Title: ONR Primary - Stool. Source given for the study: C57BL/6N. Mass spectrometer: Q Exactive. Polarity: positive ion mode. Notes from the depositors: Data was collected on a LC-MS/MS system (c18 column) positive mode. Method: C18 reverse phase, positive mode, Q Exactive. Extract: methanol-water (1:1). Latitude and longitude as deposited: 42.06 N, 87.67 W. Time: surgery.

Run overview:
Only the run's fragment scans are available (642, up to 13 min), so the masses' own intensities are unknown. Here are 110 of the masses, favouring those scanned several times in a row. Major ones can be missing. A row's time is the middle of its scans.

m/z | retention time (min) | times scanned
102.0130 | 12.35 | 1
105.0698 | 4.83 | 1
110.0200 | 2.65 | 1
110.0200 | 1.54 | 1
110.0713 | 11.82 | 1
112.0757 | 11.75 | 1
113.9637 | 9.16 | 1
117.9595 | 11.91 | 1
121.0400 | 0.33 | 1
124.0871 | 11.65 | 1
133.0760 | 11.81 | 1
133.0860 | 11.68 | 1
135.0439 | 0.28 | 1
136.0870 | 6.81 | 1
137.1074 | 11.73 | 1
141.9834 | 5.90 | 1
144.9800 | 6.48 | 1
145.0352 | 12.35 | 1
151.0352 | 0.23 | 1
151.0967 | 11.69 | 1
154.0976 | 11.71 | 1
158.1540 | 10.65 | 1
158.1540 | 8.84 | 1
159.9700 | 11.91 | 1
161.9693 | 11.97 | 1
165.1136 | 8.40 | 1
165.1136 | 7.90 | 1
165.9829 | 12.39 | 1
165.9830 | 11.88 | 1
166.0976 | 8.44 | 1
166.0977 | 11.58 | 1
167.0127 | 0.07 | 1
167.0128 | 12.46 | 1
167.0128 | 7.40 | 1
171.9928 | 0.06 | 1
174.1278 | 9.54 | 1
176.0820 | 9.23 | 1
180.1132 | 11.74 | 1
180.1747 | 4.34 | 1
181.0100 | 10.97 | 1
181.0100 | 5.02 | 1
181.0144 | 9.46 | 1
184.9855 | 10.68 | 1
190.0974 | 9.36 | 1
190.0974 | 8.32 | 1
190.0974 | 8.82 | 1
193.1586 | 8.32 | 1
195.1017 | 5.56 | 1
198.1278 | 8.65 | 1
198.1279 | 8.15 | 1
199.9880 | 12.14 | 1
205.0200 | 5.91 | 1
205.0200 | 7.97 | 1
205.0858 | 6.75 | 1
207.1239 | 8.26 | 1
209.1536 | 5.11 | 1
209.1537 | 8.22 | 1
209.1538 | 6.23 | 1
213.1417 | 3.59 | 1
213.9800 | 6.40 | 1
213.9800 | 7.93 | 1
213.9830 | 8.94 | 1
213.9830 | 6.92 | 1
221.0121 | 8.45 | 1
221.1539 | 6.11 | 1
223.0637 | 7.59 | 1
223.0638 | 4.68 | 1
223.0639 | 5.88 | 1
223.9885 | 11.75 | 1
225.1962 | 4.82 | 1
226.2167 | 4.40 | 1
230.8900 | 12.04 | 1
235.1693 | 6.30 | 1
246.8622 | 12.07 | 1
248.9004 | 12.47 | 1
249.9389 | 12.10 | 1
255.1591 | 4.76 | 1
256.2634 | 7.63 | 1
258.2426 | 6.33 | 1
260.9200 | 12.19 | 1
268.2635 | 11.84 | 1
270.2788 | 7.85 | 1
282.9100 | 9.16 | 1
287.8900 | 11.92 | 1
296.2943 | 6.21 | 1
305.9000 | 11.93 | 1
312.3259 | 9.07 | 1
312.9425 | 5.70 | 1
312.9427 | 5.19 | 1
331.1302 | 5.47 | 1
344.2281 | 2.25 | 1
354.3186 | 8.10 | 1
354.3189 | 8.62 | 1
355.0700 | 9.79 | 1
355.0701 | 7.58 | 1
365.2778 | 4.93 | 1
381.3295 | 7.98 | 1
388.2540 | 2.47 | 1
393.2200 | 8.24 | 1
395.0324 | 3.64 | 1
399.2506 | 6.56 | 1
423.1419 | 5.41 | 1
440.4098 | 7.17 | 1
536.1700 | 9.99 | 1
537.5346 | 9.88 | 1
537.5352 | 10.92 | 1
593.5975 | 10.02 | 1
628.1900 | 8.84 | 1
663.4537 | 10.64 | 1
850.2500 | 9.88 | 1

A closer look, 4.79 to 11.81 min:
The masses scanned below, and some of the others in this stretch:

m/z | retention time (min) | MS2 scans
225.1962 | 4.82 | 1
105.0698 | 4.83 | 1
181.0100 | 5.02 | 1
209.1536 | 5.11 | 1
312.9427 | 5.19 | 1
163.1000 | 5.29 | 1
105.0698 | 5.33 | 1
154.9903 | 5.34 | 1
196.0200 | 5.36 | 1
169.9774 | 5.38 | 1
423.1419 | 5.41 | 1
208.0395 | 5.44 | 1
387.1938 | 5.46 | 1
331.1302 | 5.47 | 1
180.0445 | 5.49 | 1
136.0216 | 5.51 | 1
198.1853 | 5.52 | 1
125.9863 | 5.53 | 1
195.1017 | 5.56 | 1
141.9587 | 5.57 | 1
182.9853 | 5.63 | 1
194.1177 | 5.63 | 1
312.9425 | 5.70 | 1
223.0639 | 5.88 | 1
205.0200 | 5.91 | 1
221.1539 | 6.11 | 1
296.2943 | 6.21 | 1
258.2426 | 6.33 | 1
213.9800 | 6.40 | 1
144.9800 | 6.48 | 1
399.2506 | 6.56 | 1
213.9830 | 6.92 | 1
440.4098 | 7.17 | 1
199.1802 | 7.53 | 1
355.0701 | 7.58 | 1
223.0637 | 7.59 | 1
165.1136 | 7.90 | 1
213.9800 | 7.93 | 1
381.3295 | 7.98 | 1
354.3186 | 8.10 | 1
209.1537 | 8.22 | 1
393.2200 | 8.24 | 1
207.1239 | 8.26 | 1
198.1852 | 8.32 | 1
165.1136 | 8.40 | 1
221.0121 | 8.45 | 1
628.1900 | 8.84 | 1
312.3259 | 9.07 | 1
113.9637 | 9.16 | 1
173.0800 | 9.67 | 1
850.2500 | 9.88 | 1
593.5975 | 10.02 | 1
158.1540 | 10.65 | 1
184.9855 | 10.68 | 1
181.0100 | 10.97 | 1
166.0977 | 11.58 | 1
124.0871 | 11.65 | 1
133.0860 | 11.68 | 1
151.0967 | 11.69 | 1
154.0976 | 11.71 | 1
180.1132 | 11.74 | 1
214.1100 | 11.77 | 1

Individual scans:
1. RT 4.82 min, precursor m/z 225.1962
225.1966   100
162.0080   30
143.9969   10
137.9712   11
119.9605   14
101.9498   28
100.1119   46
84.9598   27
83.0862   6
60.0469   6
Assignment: Likely Dicyclohexylurea, O=C(NC1CCCCC1)NC1CCCCC1 (C13H24N2O, [M+H]+).

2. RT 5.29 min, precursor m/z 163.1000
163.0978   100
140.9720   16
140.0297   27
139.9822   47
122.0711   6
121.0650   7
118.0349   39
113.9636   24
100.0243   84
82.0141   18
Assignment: No confident match or formula.

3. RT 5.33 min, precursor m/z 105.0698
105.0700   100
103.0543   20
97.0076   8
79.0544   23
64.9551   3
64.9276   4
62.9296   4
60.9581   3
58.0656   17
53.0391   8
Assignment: Ion formula C8H9+; adduct and structure open.

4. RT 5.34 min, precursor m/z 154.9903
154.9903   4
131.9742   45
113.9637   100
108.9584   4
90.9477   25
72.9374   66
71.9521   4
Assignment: Reads as inorganic or metal-containing ion. Estimated probability 0.80.

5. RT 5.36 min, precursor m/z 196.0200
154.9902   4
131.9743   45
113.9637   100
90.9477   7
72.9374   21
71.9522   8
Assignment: Reads as inorganic or metal-containing ion. Estimated probability 0.80.

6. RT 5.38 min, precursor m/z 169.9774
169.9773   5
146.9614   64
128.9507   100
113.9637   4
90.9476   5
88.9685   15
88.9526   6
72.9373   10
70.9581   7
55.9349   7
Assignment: Reads as inorganic or metal-containing ion. Estimated probability 0.80.

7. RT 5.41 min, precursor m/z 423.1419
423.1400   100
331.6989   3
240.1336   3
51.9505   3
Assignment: Ion C22H24NaO7+, likely [M+Na]+ of C22H24O7; structure open.

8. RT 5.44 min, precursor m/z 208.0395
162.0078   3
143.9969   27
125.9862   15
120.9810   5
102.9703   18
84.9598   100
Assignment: Reads as calcium adduct ion (CaC7H10N3O2+). Estimated probability 0.80.

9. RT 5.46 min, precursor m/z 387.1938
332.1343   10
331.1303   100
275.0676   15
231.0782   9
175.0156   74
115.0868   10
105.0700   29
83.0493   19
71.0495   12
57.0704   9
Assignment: Mass differences fit C4H8 to 331.1303.

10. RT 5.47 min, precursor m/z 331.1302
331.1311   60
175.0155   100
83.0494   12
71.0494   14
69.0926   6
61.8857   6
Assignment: Ranked ion formulas (unconfirmed): C15H24O6P+, score 0.31.

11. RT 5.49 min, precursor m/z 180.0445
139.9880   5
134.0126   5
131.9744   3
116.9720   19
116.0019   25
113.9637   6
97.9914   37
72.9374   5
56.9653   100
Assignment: Reads as calcium adduct ion (CaC6H10N3O+). Estimated probability 0.94.

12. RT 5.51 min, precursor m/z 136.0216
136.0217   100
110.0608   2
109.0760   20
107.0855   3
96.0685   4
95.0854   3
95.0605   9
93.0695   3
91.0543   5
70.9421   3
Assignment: Reads as inorganic or metal-containing ion. A better scan would help confirm this. Estimated probability 0.78.

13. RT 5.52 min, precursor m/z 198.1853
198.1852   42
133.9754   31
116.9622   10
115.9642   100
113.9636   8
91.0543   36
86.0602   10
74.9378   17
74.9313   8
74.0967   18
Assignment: Ion formula probably C12H24NO+. A better scan would help confirm this. Much of the strong signal is not assigned to this ion.

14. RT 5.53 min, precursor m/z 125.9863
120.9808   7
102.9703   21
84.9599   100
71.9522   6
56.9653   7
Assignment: Reads as calcium adduct ion (CaC3H4NO2+). Estimated probability 0.65.

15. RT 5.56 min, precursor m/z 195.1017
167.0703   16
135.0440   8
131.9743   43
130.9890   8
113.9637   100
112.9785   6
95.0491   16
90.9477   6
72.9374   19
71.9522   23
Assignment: Ion C11H15O3+, likely [M+H]+ of C11H14O3; structure open. Much of the strong signal is not assigned to this ion.

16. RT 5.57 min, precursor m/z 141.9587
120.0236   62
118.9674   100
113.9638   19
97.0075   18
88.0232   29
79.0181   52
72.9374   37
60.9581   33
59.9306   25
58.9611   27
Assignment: Reads as inorganic or metal-containing ion. Estimated probability 0.80.

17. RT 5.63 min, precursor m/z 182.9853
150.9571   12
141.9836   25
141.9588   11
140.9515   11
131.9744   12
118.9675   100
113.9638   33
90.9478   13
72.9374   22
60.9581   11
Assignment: Reads as inorganic or metal-containing ion. Estimated probability 0.80.

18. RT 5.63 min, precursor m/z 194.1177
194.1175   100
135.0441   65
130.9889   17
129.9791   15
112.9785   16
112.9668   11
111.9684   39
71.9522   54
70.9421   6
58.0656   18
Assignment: Ion C11H16NO2+, likely [M]+ of C11H16NO2; structure open.

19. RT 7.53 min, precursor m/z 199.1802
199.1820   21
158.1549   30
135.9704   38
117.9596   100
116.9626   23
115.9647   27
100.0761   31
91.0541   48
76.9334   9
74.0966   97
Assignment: Ion formula probably C11H23N2O+. A better scan would help confirm this.

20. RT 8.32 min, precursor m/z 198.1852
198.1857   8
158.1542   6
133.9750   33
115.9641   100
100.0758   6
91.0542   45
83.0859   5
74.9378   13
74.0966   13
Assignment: Ion formula C12H24NO+; adduct and structure open. A better scan would help confirm this. Much of the strong signal is not assigned to this ion.

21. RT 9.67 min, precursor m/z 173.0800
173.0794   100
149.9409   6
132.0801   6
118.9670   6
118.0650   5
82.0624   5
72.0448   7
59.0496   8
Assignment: Ion formula probably C7H10N4Na+. This ion alone may not settle the call.

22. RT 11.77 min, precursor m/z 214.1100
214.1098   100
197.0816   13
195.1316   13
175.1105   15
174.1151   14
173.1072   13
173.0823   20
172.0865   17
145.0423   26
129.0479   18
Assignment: No confident match or formula.

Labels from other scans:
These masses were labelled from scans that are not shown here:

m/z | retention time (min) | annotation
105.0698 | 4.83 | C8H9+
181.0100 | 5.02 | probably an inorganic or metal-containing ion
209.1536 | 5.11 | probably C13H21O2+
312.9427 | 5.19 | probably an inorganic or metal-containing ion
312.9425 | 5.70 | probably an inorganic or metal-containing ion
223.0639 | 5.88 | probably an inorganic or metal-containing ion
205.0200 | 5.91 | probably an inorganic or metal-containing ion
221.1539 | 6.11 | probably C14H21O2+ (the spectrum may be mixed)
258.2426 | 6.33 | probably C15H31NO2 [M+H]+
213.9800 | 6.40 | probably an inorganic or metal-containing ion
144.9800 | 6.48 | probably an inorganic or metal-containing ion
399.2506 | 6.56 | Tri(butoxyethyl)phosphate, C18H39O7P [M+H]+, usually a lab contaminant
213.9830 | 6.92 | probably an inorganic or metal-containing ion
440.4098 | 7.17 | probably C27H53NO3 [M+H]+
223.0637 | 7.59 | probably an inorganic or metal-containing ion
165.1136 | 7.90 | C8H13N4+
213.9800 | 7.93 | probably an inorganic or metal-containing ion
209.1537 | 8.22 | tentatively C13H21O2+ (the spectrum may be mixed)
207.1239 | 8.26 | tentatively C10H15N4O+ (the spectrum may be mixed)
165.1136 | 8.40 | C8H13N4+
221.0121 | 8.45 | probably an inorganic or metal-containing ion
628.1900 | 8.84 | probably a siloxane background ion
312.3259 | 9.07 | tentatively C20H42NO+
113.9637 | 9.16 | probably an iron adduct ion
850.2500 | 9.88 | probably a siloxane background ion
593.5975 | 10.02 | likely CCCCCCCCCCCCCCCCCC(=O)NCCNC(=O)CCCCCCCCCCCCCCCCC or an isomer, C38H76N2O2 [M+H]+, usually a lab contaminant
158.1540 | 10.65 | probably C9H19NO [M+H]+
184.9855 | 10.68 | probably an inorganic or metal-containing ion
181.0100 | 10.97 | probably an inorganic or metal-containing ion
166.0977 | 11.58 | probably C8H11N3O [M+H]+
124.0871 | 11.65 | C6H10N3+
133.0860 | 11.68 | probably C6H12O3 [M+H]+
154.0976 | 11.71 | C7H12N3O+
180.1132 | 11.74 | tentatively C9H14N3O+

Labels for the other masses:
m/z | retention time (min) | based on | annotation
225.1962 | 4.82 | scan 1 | likely Dicyclohexylurea, C13H24N2O [M+H]+, usually a lab contaminant
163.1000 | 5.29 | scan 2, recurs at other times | not assigned (perhaps background, or a peak's tail)
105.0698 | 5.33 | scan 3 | probably C8H9+
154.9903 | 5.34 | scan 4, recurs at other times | probably an inorganic or metal-containing ion (perhaps background, or a peak's tail)
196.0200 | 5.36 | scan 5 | probably an inorganic or metal-containing ion
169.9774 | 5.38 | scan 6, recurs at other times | probably an inorganic or metal-containing ion (perhaps background, or a peak's tail)
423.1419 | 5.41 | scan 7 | probably C22H24O7 [M+Na]+
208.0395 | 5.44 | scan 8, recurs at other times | probably a calcium adduct ion (perhaps background, or a peak's tail)
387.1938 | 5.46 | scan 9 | not assigned
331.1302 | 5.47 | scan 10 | not assigned
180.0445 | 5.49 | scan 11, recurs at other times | probably a calcium adduct ion (perhaps background, or a peak's tail)
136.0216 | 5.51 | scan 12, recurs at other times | probably an inorganic or metal-containing ion (perhaps background, or a peak's tail)
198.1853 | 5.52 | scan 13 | tentatively C12H24NO+ (the spectrum may be mixed)
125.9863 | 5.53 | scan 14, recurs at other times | probably a calcium adduct ion (perhaps background, or a peak's tail)
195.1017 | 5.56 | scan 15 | probably C11H14O3 [M+H]+ (the spectrum may be mixed)
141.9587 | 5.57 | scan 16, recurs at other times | probably an inorganic or metal-containing ion (perhaps background, or a peak's tail)
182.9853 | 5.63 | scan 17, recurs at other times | probably an inorganic or metal-containing ion (perhaps background, or a peak's tail)
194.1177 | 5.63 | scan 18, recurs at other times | probably C11H16NO2 [M]+ (perhaps background, or a peak's tail)
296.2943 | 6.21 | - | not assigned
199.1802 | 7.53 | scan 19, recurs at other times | tentatively C11H23N2O+ (perhaps background, or a peak's tail)
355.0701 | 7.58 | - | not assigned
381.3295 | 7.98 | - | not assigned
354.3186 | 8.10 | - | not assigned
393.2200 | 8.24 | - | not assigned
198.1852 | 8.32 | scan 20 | probably C12H24NO+ (the spectrum may be mixed)
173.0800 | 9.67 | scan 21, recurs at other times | tentatively C7H10N4Na+ (perhaps background, or a peak's tail)
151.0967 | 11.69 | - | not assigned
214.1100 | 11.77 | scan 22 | not assigned